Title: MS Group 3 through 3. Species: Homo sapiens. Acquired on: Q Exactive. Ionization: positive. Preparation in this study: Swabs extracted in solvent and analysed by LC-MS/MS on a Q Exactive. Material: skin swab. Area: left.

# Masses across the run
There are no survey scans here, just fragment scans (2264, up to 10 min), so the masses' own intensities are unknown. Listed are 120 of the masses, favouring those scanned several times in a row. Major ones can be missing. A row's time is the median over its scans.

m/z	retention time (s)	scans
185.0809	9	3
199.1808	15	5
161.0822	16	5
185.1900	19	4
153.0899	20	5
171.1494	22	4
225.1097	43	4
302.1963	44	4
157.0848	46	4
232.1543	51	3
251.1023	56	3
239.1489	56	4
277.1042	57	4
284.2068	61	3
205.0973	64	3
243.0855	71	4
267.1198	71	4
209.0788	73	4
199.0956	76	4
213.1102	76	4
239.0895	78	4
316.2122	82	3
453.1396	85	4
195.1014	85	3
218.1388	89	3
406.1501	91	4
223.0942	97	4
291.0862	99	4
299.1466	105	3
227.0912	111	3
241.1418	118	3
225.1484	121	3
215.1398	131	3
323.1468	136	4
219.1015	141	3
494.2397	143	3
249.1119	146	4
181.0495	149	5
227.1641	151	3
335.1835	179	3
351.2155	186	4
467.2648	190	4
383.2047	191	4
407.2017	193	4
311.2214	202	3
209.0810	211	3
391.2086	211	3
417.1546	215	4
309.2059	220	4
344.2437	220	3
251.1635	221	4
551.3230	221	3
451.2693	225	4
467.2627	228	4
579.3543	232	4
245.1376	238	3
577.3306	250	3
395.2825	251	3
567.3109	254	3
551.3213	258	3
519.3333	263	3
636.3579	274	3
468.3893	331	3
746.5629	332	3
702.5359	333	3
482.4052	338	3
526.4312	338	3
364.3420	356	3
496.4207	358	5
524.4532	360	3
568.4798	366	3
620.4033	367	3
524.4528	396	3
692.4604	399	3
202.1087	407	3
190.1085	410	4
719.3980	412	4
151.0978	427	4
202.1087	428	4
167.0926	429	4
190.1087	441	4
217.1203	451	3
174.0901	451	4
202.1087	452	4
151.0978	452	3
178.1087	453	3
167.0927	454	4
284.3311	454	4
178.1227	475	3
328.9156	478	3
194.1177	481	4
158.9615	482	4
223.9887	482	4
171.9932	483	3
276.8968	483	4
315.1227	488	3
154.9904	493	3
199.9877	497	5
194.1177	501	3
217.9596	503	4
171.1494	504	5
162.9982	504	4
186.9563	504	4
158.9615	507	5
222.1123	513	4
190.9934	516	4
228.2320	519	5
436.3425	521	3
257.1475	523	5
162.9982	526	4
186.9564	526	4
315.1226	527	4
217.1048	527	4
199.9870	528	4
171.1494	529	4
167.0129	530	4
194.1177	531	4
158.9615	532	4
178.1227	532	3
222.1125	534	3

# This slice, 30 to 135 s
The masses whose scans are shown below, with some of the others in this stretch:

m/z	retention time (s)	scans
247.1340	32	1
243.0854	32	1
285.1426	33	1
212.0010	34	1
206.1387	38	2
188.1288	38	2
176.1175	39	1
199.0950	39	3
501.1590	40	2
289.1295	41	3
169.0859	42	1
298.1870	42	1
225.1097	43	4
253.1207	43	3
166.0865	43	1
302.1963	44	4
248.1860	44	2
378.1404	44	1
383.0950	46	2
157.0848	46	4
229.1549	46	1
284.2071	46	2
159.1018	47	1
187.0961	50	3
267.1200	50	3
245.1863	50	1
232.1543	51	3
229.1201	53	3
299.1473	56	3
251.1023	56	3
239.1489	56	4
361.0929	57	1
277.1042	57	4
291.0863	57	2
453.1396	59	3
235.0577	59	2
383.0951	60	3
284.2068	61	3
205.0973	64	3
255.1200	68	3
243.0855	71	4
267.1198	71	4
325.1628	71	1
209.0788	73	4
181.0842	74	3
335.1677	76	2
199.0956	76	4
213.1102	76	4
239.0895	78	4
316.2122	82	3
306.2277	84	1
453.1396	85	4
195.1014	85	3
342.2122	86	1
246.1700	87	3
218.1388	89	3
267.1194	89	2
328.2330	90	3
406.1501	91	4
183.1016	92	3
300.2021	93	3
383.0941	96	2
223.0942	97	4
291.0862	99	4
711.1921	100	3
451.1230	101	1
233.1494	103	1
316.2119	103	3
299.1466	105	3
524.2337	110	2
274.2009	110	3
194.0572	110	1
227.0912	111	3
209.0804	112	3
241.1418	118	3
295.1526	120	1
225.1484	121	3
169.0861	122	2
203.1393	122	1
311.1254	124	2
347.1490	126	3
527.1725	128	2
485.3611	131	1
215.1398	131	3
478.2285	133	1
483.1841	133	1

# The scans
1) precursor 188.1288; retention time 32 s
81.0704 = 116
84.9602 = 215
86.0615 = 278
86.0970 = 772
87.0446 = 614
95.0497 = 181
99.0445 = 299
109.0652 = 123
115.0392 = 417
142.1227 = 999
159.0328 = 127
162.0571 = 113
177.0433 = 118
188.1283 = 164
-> C9H18NO3+; most likely C9H17NO3 as [M+H]+. No structure assigned. (p = 0.79).
Fragment ions: 81.0704 = C6H9+ | 86.0970 = C5H12N+ | 87.0446 = C4H7O2+ | 95.0497 = C6H7O+ | 99.0445 = C5H7O2+ loss of C4H11NO | 109.0652 = C7H9O+ | 115.0392 = C5H7O3+ loss of C4H11N | 142.1227 = C8H16NO+ loss of CH2O2 | 188.1283 = precursor

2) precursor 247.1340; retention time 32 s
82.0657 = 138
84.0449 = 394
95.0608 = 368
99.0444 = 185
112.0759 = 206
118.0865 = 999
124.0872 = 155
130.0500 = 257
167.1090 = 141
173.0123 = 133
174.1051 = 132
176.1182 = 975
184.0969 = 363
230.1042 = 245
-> Fragments with one fitting formula: 124.0872 C6H10N3+, 112.0759 C6H10NO+, 99.0444 C5H7O2+, 95.0608 C5H7N2+, 84.0449 C4H6NO+, 82.0657 C5H8N+. Commonly read as 84.0449 (glutamate or glutamine fragment), though other structures fit.

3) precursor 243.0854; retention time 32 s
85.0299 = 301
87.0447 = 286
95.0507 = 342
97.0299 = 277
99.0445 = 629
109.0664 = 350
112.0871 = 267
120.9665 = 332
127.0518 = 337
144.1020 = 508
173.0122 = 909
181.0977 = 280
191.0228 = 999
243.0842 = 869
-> Fragments with one fitting formula: 112.0871 C5H10N3+, 99.0445 C5H7O2+, 87.0447 C4H7O2+.

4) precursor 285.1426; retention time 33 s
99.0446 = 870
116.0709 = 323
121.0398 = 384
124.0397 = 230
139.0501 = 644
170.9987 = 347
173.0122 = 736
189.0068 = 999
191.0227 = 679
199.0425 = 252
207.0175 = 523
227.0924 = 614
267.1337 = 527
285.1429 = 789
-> Precursor loses H2O to 267.1337. Fragments with one fitting formula: 139.0501 C6H7N2O2+, 116.0709 C5H10NO2+, 99.0446 C5H7O2+.

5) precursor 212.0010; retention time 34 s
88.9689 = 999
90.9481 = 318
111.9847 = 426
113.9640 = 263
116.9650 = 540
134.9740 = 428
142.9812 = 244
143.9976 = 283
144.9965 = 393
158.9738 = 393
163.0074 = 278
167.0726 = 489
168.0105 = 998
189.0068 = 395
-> Likely iron adduct ion: FeC7H10NO3+. (p = 0.93)

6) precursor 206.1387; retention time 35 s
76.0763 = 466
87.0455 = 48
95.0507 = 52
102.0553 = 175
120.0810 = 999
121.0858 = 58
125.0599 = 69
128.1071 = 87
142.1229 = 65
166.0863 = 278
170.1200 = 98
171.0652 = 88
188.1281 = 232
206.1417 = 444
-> [M+H]+ of C9H19NO4; probably Dexpanthenol, CC(C)(CO)C(O)C(=O)NCCCO or a near isomer. (p = 0.78).
Fragment ions: 76.0763 = C3H10NO+ | 102.0553 = C4H8NO2+ | 120.0810 = C8H10N+ | 125.0599 = C7H9O2+ | 128.1071 = C7H14NO+ loss of C2H6O3 | 142.1229 = C8H16NO+ loss of CH2O2 + H2O | 188.1281 = C9H18NO3+ loss of H2O
Ranked candidates for C9H19NO4 [M+H]+: 0.41 Dexpanthenol, CC(C)(CO)C(O)C(=O)NCCCO | 0.06 2,2-dihydroxy-N-(3-hydroxypropyl)-3,3-dimethylbutanamide, CC(C)(C)C(O)(O)C(=O)NCCCO | 0.04 2,4-dihydroxy-2-(3-hydroxypropylamino)-3,3-dimethylbutanal, CC(C)(CO)C(O)(C=O)NCCCO | 0.49 something else

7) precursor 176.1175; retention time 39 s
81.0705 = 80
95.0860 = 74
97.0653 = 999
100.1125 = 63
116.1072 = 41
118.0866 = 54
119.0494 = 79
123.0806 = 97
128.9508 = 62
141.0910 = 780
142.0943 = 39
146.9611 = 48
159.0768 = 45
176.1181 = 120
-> Tentative composition C10H14N3+. This spectrum alone may not be enough to confirm it. Much of the strong signal is not assigned to this ion.

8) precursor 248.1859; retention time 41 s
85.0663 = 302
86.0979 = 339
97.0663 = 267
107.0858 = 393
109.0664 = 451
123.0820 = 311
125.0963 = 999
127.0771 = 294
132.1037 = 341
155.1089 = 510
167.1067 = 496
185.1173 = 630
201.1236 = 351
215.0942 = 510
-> Tentative composition C12H26NO4+. A better scan would help confirm this.

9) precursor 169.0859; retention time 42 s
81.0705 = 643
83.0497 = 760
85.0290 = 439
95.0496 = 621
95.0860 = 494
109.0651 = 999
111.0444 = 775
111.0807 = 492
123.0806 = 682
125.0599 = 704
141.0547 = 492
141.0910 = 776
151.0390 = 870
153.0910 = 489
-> C9H13O3+; most likely C9H12O3 as [M+H]+. No structure assigned. (p = 0.92).
Fragment ions: 81.0705 = C6H9+ loss of C3H4O3 | 83.0497 = C5H7O+ loss of C4H6O2 | 85.0290 = C4H5O2+ loss of C5H8O | 95.0496 = C6H7O+ loss of C3H6O2 | 95.0860 = C7H11+ loss of C2H2O3 | 109.0651 = C7H9O+ loss of C2H4O2 | 111.0444 = C6H7O2+ loss of C3H6O | 111.0807 = C7H11O+ loss of C2H2O2 | 125.0599 = C7H9O2+ loss of C2H4O | 141.0547 = C7H9O3+ loss of C2H4 | 141.0910 = C8H13O2+ loss of CO

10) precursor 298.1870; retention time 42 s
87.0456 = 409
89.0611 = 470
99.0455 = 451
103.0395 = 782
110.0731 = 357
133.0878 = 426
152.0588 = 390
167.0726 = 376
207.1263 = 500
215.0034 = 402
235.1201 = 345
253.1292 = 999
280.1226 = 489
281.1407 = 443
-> Tentative composition C12H28NO7+. A better scan would help confirm this.

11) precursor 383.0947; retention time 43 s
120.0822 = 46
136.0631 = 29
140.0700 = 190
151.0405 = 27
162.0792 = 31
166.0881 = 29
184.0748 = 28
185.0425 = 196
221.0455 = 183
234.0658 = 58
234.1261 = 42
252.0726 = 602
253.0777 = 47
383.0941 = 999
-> Tentative composition C15H20NaO10+.

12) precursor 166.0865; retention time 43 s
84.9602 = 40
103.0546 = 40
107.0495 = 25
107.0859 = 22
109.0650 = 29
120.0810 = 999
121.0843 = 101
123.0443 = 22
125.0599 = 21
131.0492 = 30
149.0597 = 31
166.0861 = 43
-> Composition C9H12NO2+; not identified further. (p = 1.00).
Fragment ions: 120.0810 = C8H10N+ loss of CH2O2 | 166.0861 = precursor

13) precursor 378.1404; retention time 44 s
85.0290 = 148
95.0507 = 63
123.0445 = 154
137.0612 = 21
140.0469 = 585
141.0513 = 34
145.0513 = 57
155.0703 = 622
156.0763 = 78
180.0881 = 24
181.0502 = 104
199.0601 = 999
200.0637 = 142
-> [M+NH4]+ of C15H20O10: Glucosyringic acid, COc1cc(C(=O)O)cc(OC)c1OC1OC(CO)C(O)C(O)C1O, or an isomer much like it. (p = 0.94).
Fragment ions: 85.0290 = C4H5O2+ | 123.0445 = C7H7O2+ | 140.0469 = C7H8O3+• | 155.0703 = C8H11O3+ | 181.0502 = C9H9O4+ | 199.0601 = C9H11O5+
Ranked candidates for C15H20O10 [M+NH4]+: 0.40 Glucosyringic acid, COc1cc(C(=O)O)cc(OC)c1OC1OC(CO)C(O)C(O)C1O | 0.12 Benzoic acid + 1O, 2MeO, O-Hex, COc1cc(C(=O)OC2OC(CO)C(O)C(O)C2O)cc(OC)c1O | 0.48 something else

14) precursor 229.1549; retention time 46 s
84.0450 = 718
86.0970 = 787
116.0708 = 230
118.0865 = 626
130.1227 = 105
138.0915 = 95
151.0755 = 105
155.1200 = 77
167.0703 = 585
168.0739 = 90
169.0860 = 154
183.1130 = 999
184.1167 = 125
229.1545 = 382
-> C11H21N2O3+; most likely C11H20N2O3 as [M+H]+. No structure assigned. (p = 0.92).
Fragment ions: 84.0450 = C4H6NO+ | 86.0970 = C5H12N+ | 116.0708 = C5H10NO2+ | 118.0865 = C5H12NO2+ | 130.1227 = C7H16NO+ loss of C4H5NO2 | 138.0915 = C8H12NO+ loss of C3H9NO2 | 151.0755 = C9H11O2+ | 169.0860 = C9H13O3+ loss of C2H8N2 | 183.1130 = C9H15N2O2+ loss of C2H6O | 229.1545 = precursor

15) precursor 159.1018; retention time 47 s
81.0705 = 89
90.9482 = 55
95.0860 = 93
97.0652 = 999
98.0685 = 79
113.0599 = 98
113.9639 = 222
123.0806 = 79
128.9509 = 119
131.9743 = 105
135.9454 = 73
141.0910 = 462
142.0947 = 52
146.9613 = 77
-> C8H15O3+; most likely C8H14O3 as [M+H]+. No structure assigned. (p = 0.96).
Fragment ions: 81.0705 = C6H9+ loss of C2H6O3 | 95.0860 = C7H11+ loss of CH2O2 + H2O | 97.0652 = C6H9O+ loss of C2H6O2 | 113.0599 = C6H9O2+ loss of C2H6O | 141.0910 = C8H13O2+ loss of H2O

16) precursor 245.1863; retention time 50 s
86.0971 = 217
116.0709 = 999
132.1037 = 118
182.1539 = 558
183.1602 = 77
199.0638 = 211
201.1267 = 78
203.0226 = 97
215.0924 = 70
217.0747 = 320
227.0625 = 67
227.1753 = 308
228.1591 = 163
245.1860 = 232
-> C12H25N2O3+; most likely C12H24N2O3 as [M+H]+. No structure assigned. (p = 0.78).
Fragment ions: 86.0971 = C5H12N+ | 116.0709 = C5H10NO2+ | 182.1539 = C11H20NO+ loss of CH5NO2 | 227.1753 = C12H23N2O2+ loss of H2O | 228.1591 = C12H22NO3+ loss of NH3 | 245.1860 = precursor

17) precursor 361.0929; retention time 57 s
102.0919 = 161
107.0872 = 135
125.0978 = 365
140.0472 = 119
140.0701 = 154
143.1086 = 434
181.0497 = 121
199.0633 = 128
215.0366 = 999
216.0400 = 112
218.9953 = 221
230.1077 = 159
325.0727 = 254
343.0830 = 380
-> Precursor loses H2O to 343.0830, 2 H2O to 325.0727, C6H10O4 to 215.0366. Fragments with one fitting formula: 102.0919 C5H12NO+.

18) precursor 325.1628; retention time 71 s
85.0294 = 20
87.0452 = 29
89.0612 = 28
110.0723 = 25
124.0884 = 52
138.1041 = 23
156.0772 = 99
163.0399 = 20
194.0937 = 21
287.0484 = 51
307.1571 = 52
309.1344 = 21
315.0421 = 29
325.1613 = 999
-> Fragments with one fitting formula: 156.0772 C6H10N3O2+.

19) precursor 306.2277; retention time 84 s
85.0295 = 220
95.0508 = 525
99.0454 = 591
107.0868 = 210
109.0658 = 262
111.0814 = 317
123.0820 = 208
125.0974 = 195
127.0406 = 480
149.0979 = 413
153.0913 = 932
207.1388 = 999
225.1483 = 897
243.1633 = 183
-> Ranked ion formulas (unconfirmed): C15H32NO5+ 0.16.

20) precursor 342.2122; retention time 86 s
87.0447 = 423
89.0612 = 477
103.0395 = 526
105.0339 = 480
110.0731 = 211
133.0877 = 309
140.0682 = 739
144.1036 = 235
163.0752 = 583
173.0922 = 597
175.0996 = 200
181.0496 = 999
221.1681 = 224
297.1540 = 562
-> Composition C14H32NO8+; not identified further. A better scan would help confirm this. (p = 0.95).
Fragment ions: 87.0447 = C4H7O2+ | 103.0395 = C4H7O3+ | 105.0339 = C7H5O+ | 163.0752 = C10H11O2+ | 175.0996 = C11H13NO+• | 181.0496 = C9H9O4+ | 297.1540 = C12H25O8+ loss of C2H7N

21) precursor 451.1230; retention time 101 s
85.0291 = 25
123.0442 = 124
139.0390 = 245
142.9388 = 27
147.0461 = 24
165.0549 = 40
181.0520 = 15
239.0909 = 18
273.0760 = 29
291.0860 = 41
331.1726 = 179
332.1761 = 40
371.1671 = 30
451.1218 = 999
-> Precursor loses SO3 to 371.1671. Fragments with one fitting formula: 139.0390 C7H7O3+, 123.0442 C7H7O2+, 85.0291 C4H5O2+.

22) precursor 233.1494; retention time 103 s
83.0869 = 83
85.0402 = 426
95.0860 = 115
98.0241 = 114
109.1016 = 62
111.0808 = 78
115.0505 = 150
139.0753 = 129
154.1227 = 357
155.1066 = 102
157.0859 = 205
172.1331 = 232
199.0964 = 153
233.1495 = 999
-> C10H21N2O4+; most likely C10H20N2O4 as [M+H]+. No structure assigned. (p = 0.80).
Fragment ions: 85.0402 = C3H5N2O+ | 95.0860 = C7H11+ | 98.0241 = C4H4NO2+ | 109.1016 = C8H13+ | 111.0808 = C7H11O+ | 115.0505 = C4H7N2O2+ | 139.0753 = C8H11O2+ | 154.1227 = C9H16NO+ loss of CH5NO3 | 155.1066 = C9H15O2+ loss of CH6N2O2 | 157.0859 = C8H13O3+ loss of C2H8N2O | 172.1331 = C9H18NO2+ loss of CH3NO2 | 233.1495 = precursor

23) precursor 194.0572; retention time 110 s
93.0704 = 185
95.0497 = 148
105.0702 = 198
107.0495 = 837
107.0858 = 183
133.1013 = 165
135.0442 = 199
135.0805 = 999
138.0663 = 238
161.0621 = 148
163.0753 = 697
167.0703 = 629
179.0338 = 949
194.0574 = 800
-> Fragments with one fitting formula: 138.0663 C6H8N3O+, 95.0497 C6H7O+.

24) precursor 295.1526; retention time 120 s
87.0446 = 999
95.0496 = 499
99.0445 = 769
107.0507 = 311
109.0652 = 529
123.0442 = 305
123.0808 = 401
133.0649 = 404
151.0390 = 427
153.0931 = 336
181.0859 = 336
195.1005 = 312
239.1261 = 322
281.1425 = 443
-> Tentative composition C16H23O5+. This spectrum alone may not be enough to confirm it.

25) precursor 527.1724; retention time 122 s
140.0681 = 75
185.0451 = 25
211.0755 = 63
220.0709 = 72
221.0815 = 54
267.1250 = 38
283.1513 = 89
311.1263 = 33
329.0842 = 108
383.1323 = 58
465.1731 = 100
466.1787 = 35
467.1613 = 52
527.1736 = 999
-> C22H32NaO13+; most likely C22H32O13 as [M+Na]+. No structure assigned. (p = 0.76).
Fragment ions: 185.0451 = C8H9O5+ | 211.0755 = C14H11O2+ | 220.0709 = C10H13NaO4+• | 221.0815 = C12H13O4+ | 283.1513 = C13H24NaO5+ | 311.1263 = C17H20NaO4+ | 329.0842 = C12H18NaO9+ | 383.1323 = C16H24NaO9+ | 465.1731 = C21H30NaO10+ loss of CH2O3 | 527.1736 = precursor
Ranked candidates for C22H32O13 [M+Na]+: 0.10 COc1cc(CC(O)CO)ccc1OC1OC(COC(=O)CC(C)(O)CC(=O)O)C(O)C(O)C1O (in silico) | 0.90 something else

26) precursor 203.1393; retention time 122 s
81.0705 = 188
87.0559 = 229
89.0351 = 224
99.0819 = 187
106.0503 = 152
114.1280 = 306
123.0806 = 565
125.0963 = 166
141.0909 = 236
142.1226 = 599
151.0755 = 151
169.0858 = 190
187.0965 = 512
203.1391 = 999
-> Composition C9H19N2O3+; not identified further. A better scan would help confirm this. (p = 0.97).
Fragment ions: 81.0705 = C6H9+ | 87.0559 = C3H7N2O+ | 89.0351 = C2H5N2O2+ | 106.0503 = C3H8NO3+ loss of C6H11N | 114.1280 = C7H16N+ loss of C2H3NO3 | 141.0909 = C8H13O2+ loss of CH6N2O | 142.1226 = C8H16NO+ loss of CH3NO2 | 203.1391 = precursor

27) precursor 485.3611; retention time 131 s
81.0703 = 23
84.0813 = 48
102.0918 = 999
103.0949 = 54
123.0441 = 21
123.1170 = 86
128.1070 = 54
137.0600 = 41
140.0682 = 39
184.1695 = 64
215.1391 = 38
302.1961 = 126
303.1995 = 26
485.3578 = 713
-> [M+H]+ of C26H48N2O6, probably CC1(C)CC(OC(=O)CCC(=O)OC2CC(C)(C)N(CCO)C(C)(C)C2)CC(C)(C)N1CCO. (p = 0.71).
Fragment ions: 84.0813 = C5H10N+ tetrahydropyridinium (piperidine type) | 102.0918 = C5H12NO+ | 123.1170 = C9H15+ | 128.1070 = C7H14NO+ | 137.0600 = C8H9O2+ | 184.1695 = C11H22NO+ | 302.1961 = C15H28NO5+ | 485.3578 = precursor
Ranked candidates for C26H48N2O6 [M+H]+: 0.71 CC1(C)CC(OC(=O)CCC(=O)OC2CC(C)(C)N(CCO)C(C)(C)C2)CC(C)(C)N1CCO | 0.04 CCON1C(C)(C)CC(OC(=O)CCC(=O)OC2CC(C)(C)N(OCC)C(C)(C)C2)CC1(C)C | 0.25 something else

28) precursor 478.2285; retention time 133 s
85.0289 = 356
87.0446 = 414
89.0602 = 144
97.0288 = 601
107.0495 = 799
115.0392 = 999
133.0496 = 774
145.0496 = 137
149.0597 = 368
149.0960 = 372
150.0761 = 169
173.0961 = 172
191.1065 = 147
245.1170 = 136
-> [M+NH4]+ of C21H32O11; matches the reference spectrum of CC(CCc1ccc(O)cc1)OC1OC(COC2OCC(O)(CO)C2O)C(O)C(O)C1O. A positional isomer or stereoisomer could give the same spectrum.
Fragment ions: 85.0289 = C4H5O2+ | 87.0446 = C4H7O2+ | 97.0288 = C5H5O2+ | 107.0495 = C7H7O+ | 115.0392 = C5H7O3+ | 133.0496 = C5H9O4+ | 145.0496 = C6H9O4+ | 149.0597 = C9H9O2+ | 149.0960 = C10H13O+ | 150.0761 = C5H12NO4+ | 173.0961 = C12H13O+ | 191.1065 = C12H15O2+ | 245.1170 = C15H17O3+

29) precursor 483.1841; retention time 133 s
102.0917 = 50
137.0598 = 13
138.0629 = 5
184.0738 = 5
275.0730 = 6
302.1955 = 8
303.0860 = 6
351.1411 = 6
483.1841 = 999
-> Comes out with scan 28, and the two masses fit one molecule, C21H32O11, as [M+NH4]+ there and [M+Na]+ here. The ion is then C21H32NaO11+.

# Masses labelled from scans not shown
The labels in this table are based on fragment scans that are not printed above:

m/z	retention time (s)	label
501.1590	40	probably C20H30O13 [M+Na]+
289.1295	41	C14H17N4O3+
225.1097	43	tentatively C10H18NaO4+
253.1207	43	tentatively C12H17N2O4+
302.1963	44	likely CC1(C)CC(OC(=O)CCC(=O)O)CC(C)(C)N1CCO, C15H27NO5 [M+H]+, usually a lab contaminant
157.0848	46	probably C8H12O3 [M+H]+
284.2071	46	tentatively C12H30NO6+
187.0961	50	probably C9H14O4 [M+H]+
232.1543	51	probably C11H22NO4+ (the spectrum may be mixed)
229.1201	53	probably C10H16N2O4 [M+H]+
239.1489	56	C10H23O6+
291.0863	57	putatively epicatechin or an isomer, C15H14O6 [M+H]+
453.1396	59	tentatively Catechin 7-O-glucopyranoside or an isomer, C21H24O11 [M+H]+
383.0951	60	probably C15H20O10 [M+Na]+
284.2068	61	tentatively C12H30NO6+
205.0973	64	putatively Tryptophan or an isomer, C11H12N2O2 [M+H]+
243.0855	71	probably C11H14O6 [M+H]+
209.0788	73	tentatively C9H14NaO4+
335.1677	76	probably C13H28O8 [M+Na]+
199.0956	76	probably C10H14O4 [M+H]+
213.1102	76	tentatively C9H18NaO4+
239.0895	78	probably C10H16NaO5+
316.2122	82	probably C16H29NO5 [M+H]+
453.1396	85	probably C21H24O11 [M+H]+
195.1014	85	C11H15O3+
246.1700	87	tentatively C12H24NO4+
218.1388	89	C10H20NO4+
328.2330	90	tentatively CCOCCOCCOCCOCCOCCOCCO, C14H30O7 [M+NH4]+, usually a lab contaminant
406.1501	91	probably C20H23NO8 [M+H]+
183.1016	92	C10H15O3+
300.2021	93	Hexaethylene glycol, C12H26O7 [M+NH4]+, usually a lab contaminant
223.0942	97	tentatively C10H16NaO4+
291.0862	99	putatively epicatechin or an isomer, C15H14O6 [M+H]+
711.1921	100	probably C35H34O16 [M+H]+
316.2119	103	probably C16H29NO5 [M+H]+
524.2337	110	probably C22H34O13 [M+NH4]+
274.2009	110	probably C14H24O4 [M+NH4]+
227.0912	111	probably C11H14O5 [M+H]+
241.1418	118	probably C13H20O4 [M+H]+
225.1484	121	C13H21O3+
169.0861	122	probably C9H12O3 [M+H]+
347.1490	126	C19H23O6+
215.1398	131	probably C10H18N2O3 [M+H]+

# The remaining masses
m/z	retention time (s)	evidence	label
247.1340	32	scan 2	not assigned
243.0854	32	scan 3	not assigned
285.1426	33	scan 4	not assigned
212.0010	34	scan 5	probably an iron adduct ion
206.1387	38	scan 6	likely Dexpanthenol or an isomer, C9H19NO4 [M+H]+
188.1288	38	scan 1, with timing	probably [M+H-H2O]+ of the molecule that gives 206.1387 (likely Dexpanthenol or an isomer)
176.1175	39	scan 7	tentatively C10H14N3+ (the spectrum may be mixed)
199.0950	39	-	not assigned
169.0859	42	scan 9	probably C9H12O3 [M+H]+
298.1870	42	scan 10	tentatively C12H28NO7+
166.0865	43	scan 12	C9H12NO2+
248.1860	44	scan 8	tentatively C12H26NO4+
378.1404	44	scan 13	Glucosyringic acid or an isomer, C15H20O10 [M+NH4]+
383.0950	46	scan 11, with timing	probably [M+Na]+ of the molecule that gives 378.1404 (Glucosyringic acid or an isomer)
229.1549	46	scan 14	probably C11H20N2O3 [M+H]+
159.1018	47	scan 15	probably C8H14O3 [M+H]+
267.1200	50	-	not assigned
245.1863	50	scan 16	probably C12H24N2O3 [M+H]+
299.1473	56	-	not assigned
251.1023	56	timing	probably [M+Na]+ of the molecule that gives 229.1201 (C10H16N2O4)
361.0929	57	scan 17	not assigned
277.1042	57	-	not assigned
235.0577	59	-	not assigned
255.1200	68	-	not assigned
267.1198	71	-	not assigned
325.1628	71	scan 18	not assigned
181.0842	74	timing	probably [M+H-H2O]+ of the molecule that gives 199.0956 (C10H14O4)
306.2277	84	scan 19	not assigned
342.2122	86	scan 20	probably C14H32NO8+
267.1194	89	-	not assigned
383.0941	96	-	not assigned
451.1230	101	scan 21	not assigned
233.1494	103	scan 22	probably C10H20N2O4 [M+H]+
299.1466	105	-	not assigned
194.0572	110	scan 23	not assigned
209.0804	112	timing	probably [M+H-H2O]+ of the molecule that gives 227.0912 (C11H14O5)
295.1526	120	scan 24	tentatively C16H23O5+
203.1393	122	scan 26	probably C9H19N2O3+
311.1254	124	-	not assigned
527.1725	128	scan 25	probably C22H32O13 [M+Na]+
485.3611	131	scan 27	likely CC1(C)CC(OC(=O)CCC(=O)OC2CC(C)(C)N(CCO)C(C)(C)C2)CC(C)(C)N1CCO, C26H48N2O6 [M+H]+, usually a lab contaminant
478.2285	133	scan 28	putatively CC(CCc1ccc(O)cc1)OC1OC(COC2OCC(O)(CO)C2O)C(O)C(O)C1O or an isomer, C21H32O11 [M+NH4]+
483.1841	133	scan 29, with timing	probably [M+Na]+ of the molecule that gives 478.2285 (C21H32O11)

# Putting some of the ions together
- At 38 s, 2 masses probably come from one molecule, likely Dexpanthenol or an isomer (C9H19NO4): 206.1387 [M+H]+ and 188.1288 [M+H-H2O]+.
- At 44 s, 2 masses probably come from one molecule, Glucosyringic acid or an isomer (C15H20O10): 378.1404 [M+NH4]+ and 383.0950 [M+Na]+.
- At 53 s, 2 masses probably come from one molecule, C10H16N2O4: 229.1201 [M+H]+ and 251.1023 [M+Na]+.
- At 76 s, 2 masses probably come from one molecule, C10H14O4: 199.0956 [M+H]+ and 181.0842 [M+H-H2O]+.
- At 111 s, 2 masses probably come from one molecule, C11H14O5: 227.0912 [M+H]+ and 209.0804 [M+H-H2O]+.
- At 133 s, 2 masses probably come from one molecule, putatively CC(CCc1ccc(O)cc1)OC1OC(COC2OCC(O)(CO)C2O)C(O)C(O)C1O or an isomer (C21H32O11): 478.2285 [M+NH4]+ and 483.1841 [M+Na]+.